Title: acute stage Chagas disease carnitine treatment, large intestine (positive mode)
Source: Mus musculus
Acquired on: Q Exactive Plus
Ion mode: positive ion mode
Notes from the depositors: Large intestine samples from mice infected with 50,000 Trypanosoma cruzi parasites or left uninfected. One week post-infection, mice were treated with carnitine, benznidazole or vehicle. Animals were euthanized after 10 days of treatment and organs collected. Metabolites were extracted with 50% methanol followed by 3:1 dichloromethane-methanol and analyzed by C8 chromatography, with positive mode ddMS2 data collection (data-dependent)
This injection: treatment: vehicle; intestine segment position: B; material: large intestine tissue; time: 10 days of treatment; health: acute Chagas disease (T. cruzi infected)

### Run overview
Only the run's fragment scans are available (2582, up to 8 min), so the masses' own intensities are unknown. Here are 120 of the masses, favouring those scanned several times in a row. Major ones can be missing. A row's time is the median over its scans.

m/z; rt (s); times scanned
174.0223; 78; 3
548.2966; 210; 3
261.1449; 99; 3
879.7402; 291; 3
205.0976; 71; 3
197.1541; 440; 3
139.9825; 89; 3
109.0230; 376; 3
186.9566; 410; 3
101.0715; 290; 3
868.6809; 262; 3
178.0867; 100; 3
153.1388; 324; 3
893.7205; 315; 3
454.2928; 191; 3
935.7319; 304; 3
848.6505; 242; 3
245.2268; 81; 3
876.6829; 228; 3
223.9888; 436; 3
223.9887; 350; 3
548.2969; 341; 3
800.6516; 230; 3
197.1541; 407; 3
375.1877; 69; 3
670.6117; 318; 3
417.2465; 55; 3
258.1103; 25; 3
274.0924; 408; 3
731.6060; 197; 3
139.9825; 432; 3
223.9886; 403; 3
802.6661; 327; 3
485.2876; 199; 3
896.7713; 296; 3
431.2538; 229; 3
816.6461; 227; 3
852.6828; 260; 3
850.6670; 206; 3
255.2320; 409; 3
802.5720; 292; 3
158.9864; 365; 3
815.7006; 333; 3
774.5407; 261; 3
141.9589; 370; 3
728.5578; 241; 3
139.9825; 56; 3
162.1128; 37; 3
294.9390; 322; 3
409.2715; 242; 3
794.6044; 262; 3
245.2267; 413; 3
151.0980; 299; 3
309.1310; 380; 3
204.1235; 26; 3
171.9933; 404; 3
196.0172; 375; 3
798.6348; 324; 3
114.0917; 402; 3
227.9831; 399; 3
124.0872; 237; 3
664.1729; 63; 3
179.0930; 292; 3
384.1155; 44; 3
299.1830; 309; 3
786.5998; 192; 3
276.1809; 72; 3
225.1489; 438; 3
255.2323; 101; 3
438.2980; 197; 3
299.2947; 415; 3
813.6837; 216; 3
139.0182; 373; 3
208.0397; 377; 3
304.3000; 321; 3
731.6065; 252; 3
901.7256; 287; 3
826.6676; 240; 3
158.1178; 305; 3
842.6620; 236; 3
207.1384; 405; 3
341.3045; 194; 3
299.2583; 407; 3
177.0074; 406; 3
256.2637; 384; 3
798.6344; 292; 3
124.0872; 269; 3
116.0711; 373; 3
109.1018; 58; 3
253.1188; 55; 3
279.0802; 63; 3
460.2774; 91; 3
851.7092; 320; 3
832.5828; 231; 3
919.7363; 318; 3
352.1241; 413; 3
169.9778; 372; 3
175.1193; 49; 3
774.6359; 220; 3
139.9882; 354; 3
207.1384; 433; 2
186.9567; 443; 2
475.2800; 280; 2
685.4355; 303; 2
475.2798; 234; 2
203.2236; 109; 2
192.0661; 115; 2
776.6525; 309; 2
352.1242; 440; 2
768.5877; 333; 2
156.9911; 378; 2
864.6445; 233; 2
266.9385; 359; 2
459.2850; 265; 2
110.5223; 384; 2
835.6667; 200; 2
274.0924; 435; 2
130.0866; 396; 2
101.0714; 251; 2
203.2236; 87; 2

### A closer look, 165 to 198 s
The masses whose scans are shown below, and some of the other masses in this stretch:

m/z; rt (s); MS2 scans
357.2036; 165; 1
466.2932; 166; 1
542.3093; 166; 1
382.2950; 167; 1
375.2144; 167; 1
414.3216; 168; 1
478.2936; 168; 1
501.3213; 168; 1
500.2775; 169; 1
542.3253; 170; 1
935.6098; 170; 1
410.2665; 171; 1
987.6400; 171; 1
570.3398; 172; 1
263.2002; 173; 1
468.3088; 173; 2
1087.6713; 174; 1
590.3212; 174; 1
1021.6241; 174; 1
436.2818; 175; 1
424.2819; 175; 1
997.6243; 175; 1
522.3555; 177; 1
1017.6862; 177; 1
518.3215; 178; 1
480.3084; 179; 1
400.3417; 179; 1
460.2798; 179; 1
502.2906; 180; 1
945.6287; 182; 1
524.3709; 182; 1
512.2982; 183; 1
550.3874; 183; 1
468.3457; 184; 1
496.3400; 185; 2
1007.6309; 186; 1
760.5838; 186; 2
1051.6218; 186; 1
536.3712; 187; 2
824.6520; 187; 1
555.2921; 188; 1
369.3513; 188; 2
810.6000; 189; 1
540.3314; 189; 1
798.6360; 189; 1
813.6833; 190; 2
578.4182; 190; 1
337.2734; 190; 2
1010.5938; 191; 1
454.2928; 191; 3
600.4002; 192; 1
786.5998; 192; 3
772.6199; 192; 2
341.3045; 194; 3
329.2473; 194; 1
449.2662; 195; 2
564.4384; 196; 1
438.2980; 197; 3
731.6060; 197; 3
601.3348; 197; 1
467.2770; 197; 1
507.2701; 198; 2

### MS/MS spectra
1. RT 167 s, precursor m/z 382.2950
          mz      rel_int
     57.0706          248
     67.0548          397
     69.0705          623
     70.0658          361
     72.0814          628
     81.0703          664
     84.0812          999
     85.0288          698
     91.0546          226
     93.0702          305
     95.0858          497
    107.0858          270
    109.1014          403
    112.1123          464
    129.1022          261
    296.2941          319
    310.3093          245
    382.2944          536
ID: Ion formula C22H40NO4+; adduct and structure open. Confidence 0.91.
Assigned peaks:
  382.2944: precursor
  296.2941: C19H38NO+ (C3H2O3 lost)
  112.1123: C7H14N+
  109.1014: C8H13+
  107.0858: C8H11+
  95.0858: C7H11+
  93.0702: C7H9+
  91.0546: C7H7+
  85.0288: C4H5O2+
  84.0812: C5H10N+
  81.0703: C6H9+
  72.0814: C4H10N+
  70.0658: C4H8N+
  69.0705: C5H9+
  67.0548: C5H7+
  57.0706: C4H9+

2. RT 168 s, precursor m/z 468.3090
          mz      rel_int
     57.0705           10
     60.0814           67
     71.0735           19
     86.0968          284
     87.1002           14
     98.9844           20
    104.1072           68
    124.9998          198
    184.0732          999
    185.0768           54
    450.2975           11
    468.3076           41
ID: lysophosphatidylcholine; LPC 14:0; C22H46NO7P; [M+H]+. Branching and the place of the chain on the backbone are not determined.
Assigned peaks:
  468.3076: precursor
  184.0732: C5H15NO4P+
  124.9998: C2H6O4P+
  104.1072: C5H14NO+
  86.0968: C5H12N+
  60.0814: C3H10N+

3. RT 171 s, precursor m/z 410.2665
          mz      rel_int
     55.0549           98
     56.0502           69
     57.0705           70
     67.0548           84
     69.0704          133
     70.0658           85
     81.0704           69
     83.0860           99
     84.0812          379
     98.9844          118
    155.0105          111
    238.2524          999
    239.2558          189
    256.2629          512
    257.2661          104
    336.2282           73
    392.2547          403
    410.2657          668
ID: Lipid LPE O-14:1 (C19H40NO6P, [M+H]+); chains and positions are not fixed. Confidence 0.92.
Assigned peaks:
  410.2657: precursor
  256.2629: C16H34NO+
  238.2524: C16H32N+
  155.0105: C3H8O5P+
  98.9844: H4O4P+
  84.0812: C5H10N+
  83.0860: C6H11+
  81.0704: C6H9+
  70.0658: C4H8N+
  69.0704: C5H9+
  67.0548: C5H7+
  57.0705: C4H9+
  56.0502: C3H6N+
  55.0549: C4H7+

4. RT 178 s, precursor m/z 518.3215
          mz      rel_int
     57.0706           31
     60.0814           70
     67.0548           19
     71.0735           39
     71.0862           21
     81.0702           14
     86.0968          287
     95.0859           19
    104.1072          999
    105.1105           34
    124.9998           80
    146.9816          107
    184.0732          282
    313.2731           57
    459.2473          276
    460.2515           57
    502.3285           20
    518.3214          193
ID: Lipid LPC 16:0 (C24H50NO7P, [M+Na]+), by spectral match. Class: lysophosphatidylcholine.
Assigned peaks:
  518.3214: precursor
  459.2473: C21H41NaO7P+ (C3H9N lost)
  313.2731: C19H37O3+
  146.9816: C2H5NaO4P+
  104.1072: C5H14NO+
  95.0859: C7H11+
  86.0968: C5H12N+
  71.0862: C5H11+
  60.0814: C3H10N+
  57.0706: C4H9+

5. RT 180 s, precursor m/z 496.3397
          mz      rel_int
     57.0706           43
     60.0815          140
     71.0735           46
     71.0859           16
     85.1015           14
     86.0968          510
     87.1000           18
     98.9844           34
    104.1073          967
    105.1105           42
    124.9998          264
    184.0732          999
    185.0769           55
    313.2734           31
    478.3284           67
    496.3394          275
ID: LPC 16:0, C24H50NO7P, [M+H]+; lysophosphatidylcholine by its class-specific fragments. Branching and the place of the chain on the backbone are not determined.
Assigned peaks:
  496.3394: precursor
  478.3284: C24H49NO6P+ (H2O lost)
  184.0732: C5H15NO4P+
  124.9998: C2H6O4P+
  104.1073: C5H14NO+
  86.0968: C5H12N+
  60.0815: C3H10N+
  57.0706: C4H9+

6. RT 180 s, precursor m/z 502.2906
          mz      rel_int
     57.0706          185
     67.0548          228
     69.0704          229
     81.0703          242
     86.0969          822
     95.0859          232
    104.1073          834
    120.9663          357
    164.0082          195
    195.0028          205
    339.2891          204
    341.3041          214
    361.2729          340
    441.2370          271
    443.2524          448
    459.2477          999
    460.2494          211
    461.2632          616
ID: Ion formula C23H46NNaO7P+; adduct and structure open. Confidence 0.99. Likely class: Glycerophospholipids.
Assigned peaks:
  461.2632: C21H43NaO7P+ (C2H3N lost)
  459.2477: C21H41NaO7P+ (C2H5N lost)
  443.2524: C21H41NaO6P+ (C2H5NO lost)
  441.2370: C21H39NaO6P+ (C2H7NO lost)
  361.2729: C21H38NaO3+
  341.3041: C21H41O3+
  195.0028: C3H9NaO6P+
  164.0082: C2H8NNaO4P+
  104.1073: C5H14NO+
  95.0859: C7H11+
  86.0969: C5H12N+
  81.0703: C6H9+
  69.0704: C5H9+
  67.0548: C5H7+
  57.0706: C4H9+

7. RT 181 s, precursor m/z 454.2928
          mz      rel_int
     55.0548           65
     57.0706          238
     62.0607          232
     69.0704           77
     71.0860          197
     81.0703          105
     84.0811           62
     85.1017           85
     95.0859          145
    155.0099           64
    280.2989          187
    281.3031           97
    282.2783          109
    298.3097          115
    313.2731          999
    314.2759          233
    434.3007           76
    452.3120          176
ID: Level 3: LPE 16:0 | C21H44NO7P | [M+H]+. Branching and the place of the chain on the backbone are not determined.
Assigned peaks:
  313.2731: C19H37O3+
  298.3097: C19H40NO+
  155.0099: C3H8O5P+
  95.0859: C7H11+
  85.1017: C6H13+
  84.0811: C5H10N+
  81.0703: C6H9+
  71.0860: C5H11+
  69.0704: C5H9+
  62.0607: C2H8NO+
  57.0706: C4H9+
  55.0548: C4H7+

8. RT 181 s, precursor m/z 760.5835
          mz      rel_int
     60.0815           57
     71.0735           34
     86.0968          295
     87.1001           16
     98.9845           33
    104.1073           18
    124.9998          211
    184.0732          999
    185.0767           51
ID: Lipid: PC 34:1 (C42H82NO8P, [M+H]+).
Assigned peaks:
  184.0732: C5H15NO4P+
  124.9998: C2H6O4P+
  86.0968: C5H12N+
  60.0815: C3H10N+

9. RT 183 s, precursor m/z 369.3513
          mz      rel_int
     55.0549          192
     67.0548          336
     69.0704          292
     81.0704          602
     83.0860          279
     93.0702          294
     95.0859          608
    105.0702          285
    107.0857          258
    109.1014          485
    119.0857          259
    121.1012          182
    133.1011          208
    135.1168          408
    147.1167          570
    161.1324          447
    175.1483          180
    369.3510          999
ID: Ion formula C27H45+; adduct and structure open. Confidence 1.00. Likely class: Steroids and steroid derivatives.
Assigned peaks:
  369.3510: precursor
  175.1483: C13H19+
  161.1324: C12H17+
  147.1167: C11H15+
  135.1168: C10H15+
  133.1011: C10H13+
  121.1012: C9H13+
  119.0857: C9H11+
  109.1014: C8H13+
  107.0857: C8H11+
  105.0702: C8H9+
  95.0859: C7H11+
  93.0702: C7H9+
  83.0860: C6H11+
  81.0704: C6H9+
  69.0704: C5H9+
  67.0548: C5H7+
  55.0549: C4H7+

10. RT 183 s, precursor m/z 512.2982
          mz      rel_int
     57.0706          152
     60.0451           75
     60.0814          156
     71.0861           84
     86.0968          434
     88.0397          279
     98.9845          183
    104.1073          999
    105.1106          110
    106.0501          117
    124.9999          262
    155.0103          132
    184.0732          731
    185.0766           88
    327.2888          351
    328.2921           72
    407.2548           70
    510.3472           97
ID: Tentatively the lipid LPS 17:0 (C23H46NO9P, [M+H]+). Confidence 0.61.
Assigned peaks:
  407.2548: C20H40O6P+
  327.2888: C20H39O3+
  184.0732: C5H15NO4P+
  155.0103: C3H8O5P+
  124.9999: C2H6O4P+
  106.0501: C3H8NO3+
  104.1073: C5H14NO+
  98.9845: H4O4P+
  88.0397: C3H6NO2+
  86.0968: C5H12N+
  71.0861: C5H11+
  60.0814: C3H10N+
  60.0451: C2H6NO+
  57.0706: C4H9+

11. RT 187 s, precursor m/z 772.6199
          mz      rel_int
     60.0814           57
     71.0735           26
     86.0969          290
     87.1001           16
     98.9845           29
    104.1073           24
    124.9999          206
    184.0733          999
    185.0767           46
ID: Level 3: PC O-36:2 | C44H86NO7P | [M+H]+. Only the total of carbons and double bonds is known.
Assigned peaks:
  184.0733: C5H15NO4P+
  124.9999: C2H6O4P+
  86.0969: C5H12N+
  60.0814: C3H10N+

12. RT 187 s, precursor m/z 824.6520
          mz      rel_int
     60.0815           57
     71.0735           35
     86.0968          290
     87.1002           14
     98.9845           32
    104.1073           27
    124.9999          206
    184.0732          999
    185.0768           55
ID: Level 3: PC O-40:4 | C48H90NO7P | [M+H]+.
Assigned peaks:
  184.0732: C5H15NO4P+
  124.9999: C2H6O4P+
  86.0968: C5H12N+
  60.0815: C3H10N+

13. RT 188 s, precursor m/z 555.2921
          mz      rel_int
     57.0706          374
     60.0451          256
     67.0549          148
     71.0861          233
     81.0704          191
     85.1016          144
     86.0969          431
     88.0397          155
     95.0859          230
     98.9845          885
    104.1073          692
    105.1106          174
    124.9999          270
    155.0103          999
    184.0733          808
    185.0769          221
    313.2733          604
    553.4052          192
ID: By mass alone: 104.1073 C5H14NO+, 95.0859 C7H11+, 88.0397 C3H6NO2+, 86.0969 C5H12N+, 85.1016 C6H13+, 81.0704 C6H9+, 71.0861 C5H11+, 67.0549 C5H7+, 60.0451 C2H6NO+, 57.0706 C4H9+. Possible markers: 104.1073 (choline).

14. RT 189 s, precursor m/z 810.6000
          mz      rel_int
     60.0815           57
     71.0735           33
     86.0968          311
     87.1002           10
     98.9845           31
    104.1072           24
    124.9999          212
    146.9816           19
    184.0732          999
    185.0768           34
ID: Fragments are those of a phosphatidylcholine. Mass fits PC 38:4, C46H84NO8P, as [M+H]+. Sum composition; the individual chains are not resolved.
Assigned peaks:
  184.0732: C5H15NO4P+
  124.9999: C2H6O4P+
  86.0968: C5H12N+
  60.0815: C3H10N+

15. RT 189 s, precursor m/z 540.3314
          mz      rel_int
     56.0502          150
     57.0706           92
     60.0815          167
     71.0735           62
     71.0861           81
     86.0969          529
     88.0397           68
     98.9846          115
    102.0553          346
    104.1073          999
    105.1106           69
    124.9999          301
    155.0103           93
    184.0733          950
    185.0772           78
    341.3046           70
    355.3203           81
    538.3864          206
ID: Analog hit: LPC 16:0 | [M]+ | delta +43.9898 | +CO2. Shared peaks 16, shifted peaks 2. Ion formula C25H51NO9P+. Likely change: a carboxyl group added. Treat the relationship as a lead only.
Assigned peaks:
  184.0733: C5H15NO4P+
  124.9999: C2H6O4P+
  104.1073: C5H14NO+
  102.0553: C4H8NO2+
  98.9846: H4O4P+
  88.0397: C3H6NO2+
  86.0969: C5H12N+
  71.0861: C5H11+
  60.0815: C3H10N+
  57.0706: C4H9+
  56.0502: C3H6N+

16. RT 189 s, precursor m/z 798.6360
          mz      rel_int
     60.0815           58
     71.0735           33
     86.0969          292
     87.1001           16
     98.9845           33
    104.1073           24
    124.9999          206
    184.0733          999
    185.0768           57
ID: [M+H]+ of PC O-38:3, C46H88NO7P (rule-based lipid annotation).
Assigned peaks:
  184.0733: C5H15NO4P+
  124.9999: C2H6O4P+
  86.0969: C5H12N+
  60.0815: C3H10N+

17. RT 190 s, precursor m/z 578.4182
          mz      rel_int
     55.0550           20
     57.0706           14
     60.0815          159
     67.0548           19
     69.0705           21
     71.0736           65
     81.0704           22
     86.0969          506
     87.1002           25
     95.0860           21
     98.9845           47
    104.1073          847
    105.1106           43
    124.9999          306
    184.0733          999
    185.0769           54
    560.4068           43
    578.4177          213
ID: lysophosphatidylcholine; LPC 22:1; C30H60NO7P; [M+H]+.
Assigned peaks:
  578.4177: precursor
  560.4068: C30H59NO6P+ (H2O lost)
  184.0733: C5H15NO4P+
  124.9999: C2H6O4P+
  104.1073: C5H14NO+
  98.9845: H4O4P+
  86.0969: C5H12N+
  60.0815: C3H10N+

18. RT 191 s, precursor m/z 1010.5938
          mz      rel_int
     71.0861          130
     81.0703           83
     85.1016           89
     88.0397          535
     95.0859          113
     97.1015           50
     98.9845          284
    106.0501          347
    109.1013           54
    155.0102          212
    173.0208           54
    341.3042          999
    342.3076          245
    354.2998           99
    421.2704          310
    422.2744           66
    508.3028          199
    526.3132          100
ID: By mass alone: 109.1013 C8H13+, 106.0501 C3H8NO3+, 97.1015 C7H13+, 95.0859 C7H11+, 88.0397 C3H6NO2+, 85.1016 C6H13+, 81.0703 C6H9+, 71.0861 C5H11+.

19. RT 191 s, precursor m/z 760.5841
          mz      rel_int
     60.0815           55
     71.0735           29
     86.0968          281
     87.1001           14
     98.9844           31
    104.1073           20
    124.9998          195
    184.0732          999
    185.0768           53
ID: PC 34:1, C42H82NO8P, [M+H]+; phosphatidylcholine by its class-specific fragments.
Assigned peaks:
  184.0732: C5H15NO4P+
  124.9998: C2H6O4P+
  86.0968: C5H12N+
  60.0815: C3H10N+

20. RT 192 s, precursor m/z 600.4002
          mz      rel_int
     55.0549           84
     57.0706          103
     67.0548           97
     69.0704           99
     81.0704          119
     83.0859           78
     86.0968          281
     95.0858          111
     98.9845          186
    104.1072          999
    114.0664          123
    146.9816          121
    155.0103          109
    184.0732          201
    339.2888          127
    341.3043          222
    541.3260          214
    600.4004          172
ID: Elutes with scan 17, and the two masses fit one molecule, C30H60NO7P, as [M+H]+ there and [M+Na]+ here. Probably LPC 22:1, C30H60NO7P, as [M+Na]+. Confidence 0.90.
Assigned peaks:
  600.4004: precursor
  541.3260: C27H51NaO7P+ (C3H9N lost)
  341.3043: C21H41O3+
  146.9816: C2H5NaO4P+
  104.1072: C5H14NO+
  95.0858: C7H11+
  86.0968: C5H12N+
  83.0859: C6H11+
  81.0704: C6H9+
  69.0704: C5H9+
  67.0548: C5H7+
  57.0706: C4H9+
  55.0549: C4H7+

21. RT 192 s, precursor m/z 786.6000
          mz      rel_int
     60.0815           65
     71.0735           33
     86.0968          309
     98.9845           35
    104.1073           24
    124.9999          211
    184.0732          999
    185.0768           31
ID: Fragments are those of a phosphatidylcholine. Mass fits PC 36:2, C44H84NO8P, as [M+H]+.
Assigned peaks:
  184.0732: C5H15NO4P+
  124.9999: C2H6O4P+
  86.0968: C5H12N+
  60.0815: C3H10N+

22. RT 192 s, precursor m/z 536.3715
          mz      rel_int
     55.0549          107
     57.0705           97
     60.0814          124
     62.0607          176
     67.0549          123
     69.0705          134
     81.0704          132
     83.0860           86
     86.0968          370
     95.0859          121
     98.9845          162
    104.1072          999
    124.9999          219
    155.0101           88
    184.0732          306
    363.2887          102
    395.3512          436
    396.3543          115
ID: Ion formula C27H55NO7P+; adduct and structure open. Confidence 1.00. Likely class: Glycerophospholipids.
Assigned peaks:
  395.3512: C25H47O3+
  184.0732: C5H15NO4P+
  155.0101: C3H8O5P+
  124.9999: C2H6O4P+
  104.1072: C5H14NO+
  98.9845: H4O4P+
  95.0859: C7H11+
  86.0968: C5H12N+
  83.0860: C6H11+
  81.0704: C6H9+
  69.0705: C5H9+
  67.0549: C5H7+
  62.0607: C2H8NO+
  60.0814: C3H10N+
  57.0705: C4H9+
  55.0549: C4H7+

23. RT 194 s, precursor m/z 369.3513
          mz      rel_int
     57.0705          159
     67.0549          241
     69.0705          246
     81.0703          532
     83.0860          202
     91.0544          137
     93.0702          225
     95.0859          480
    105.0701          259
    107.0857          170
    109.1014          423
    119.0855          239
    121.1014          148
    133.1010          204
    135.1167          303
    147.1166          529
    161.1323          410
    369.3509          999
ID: Ion formula C27H45+; adduct and structure open. Confidence 1.00. Likely class: Steroids and steroid derivatives.
Assigned peaks:
  369.3509: precursor
  161.1323: C12H17+
  147.1166: C11H15+
  135.1167: C10H15+
  133.1010: C10H13+
  121.1014: C9H13+
  119.0855: C9H11+
  109.1014: C8H13+
  107.0857: C8H11+
  105.0701: C8H9+
  95.0859: C7H11+
  93.0702: C7H9+
  91.0544: C7H7+
  83.0860: C6H11+
  81.0703: C6H9+
  69.0705: C5H9+
  67.0549: C5H7+
  57.0705: C4H9+

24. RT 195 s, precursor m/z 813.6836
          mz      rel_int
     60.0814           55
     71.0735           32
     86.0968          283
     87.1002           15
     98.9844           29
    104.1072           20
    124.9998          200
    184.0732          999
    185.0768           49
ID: Lipid: SM 42:2;O2 (C47H93N2O6P, [M+H]+). Only the total of carbons and double bonds is known.
Assigned peaks:
  184.0732: C5H15NO4P+
  124.9998: C2H6O4P+
  86.0968: C5H12N+
  60.0814: C3H10N+

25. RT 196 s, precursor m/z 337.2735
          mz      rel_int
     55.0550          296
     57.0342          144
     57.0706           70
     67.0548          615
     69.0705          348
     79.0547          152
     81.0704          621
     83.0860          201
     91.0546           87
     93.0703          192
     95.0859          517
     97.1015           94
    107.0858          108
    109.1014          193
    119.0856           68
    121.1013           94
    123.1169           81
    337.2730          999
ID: Ion formula C21H37O3+; adduct and structure open. Confidence 1.00.
Assigned peaks:
  337.2730: precursor
  123.1169: C9H15+
  121.1013: C9H13+
  119.0856: C9H11+
  109.1014: C8H13+
  107.0858: C8H11+
  97.1015: C7H13+
  95.0859: C7H11+
  93.0703: C7H9+
  91.0546: C7H7+
  83.0860: C6H11+
  81.0704: C6H9+
  79.0547: C6H7+
  69.0705: C5H9+
  67.0548: C5H7+
  57.0706: C4H9+
  57.0342: C3H5O+
  55.0550: C4H7+

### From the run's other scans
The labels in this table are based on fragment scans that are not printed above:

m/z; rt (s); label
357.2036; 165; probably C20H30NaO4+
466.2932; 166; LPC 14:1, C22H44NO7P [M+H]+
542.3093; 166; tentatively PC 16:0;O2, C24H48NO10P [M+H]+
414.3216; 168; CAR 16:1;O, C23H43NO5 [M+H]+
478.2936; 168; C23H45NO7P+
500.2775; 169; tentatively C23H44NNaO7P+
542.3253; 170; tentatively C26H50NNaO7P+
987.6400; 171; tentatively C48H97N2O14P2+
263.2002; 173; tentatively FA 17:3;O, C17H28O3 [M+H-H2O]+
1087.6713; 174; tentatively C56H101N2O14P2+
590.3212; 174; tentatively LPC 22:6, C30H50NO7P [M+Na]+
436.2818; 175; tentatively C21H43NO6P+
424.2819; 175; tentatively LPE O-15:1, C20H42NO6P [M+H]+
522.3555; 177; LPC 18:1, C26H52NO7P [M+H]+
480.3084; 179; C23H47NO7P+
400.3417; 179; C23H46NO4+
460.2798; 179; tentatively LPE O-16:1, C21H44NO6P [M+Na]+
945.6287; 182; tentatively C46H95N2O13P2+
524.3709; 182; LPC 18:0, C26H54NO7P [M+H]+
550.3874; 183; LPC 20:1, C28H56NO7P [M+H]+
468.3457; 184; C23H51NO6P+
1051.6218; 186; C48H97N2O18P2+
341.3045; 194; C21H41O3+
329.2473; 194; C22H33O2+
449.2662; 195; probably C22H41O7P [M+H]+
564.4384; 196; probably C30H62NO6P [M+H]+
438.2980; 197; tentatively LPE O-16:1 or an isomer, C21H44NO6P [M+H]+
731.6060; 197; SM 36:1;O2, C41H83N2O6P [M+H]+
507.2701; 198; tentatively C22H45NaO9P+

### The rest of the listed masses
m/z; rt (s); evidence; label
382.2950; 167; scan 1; C22H40NO4+
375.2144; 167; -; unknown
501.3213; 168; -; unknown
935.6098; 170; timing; probably [2M+H]+ of the molecule that gives 468.3088 (LPC 14:0)
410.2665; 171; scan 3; LPE O-14:1, C19H40NO6P [M+H]+
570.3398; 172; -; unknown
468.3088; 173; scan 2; LPC 14:0, C22H46NO7P [M+H]+
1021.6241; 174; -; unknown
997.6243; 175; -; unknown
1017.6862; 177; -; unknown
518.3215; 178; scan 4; putatively LPC 16:0, C24H50NO7P [M+Na]+
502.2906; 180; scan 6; C23H46NNaO7P+
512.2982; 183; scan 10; tentatively LPS 17:0, C23H46NO9P [M+H]+
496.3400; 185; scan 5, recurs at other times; LPC 16:0, C24H50NO7P [M+H]+ (perhaps background, or a peak's tail)
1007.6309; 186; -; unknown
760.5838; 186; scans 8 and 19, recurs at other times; PC 34:1, C42H82NO8P [M+H]+ (perhaps background, or a peak's tail)
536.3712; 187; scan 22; C27H55NO7P+
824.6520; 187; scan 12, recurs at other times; PC O-40:4, C48H90NO7P [M+H]+ (perhaps background, or a peak's tail)
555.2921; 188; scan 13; unknown
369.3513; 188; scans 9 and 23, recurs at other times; C27H45+ (perhaps background, or a peak's tail)
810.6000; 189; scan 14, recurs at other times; PC 38:4, C46H84NO8P [M+H]+ (perhaps background, or a peak's tail)
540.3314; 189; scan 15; C25H51NO9P+
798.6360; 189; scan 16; PC O-38:3, C46H88NO7P [M+H]+
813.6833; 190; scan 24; SM 42:2;O2, C47H93N2O6P [M+H]+
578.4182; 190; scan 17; LPC 22:1, C30H60NO7P [M+H]+
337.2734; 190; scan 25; C21H37O3+
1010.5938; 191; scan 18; unknown
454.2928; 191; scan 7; LPE 16:0, C21H44NO7P [M+H]+
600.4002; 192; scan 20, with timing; probably [M+Na]+ of the molecule that gives 578.4182 (LPC 22:1)
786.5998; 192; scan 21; PC 36:2, C44H84NO8P [M+H]+
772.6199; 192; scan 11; PC O-36:2, C44H86NO7P [M+H]+
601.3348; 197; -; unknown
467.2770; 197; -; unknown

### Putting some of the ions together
- At 173 s, 2 masses probably come from one molecule, LPC 14:0 (C22H46NO7P): 468.3088 [M+H]+ and 935.6098 [2M+H]+.
- At 190 s, 2 masses probably come from one molecule, LPC 22:1 (C30H60NO7P): 578.4182 [M+H]+ and 600.4002 [M+Na]+.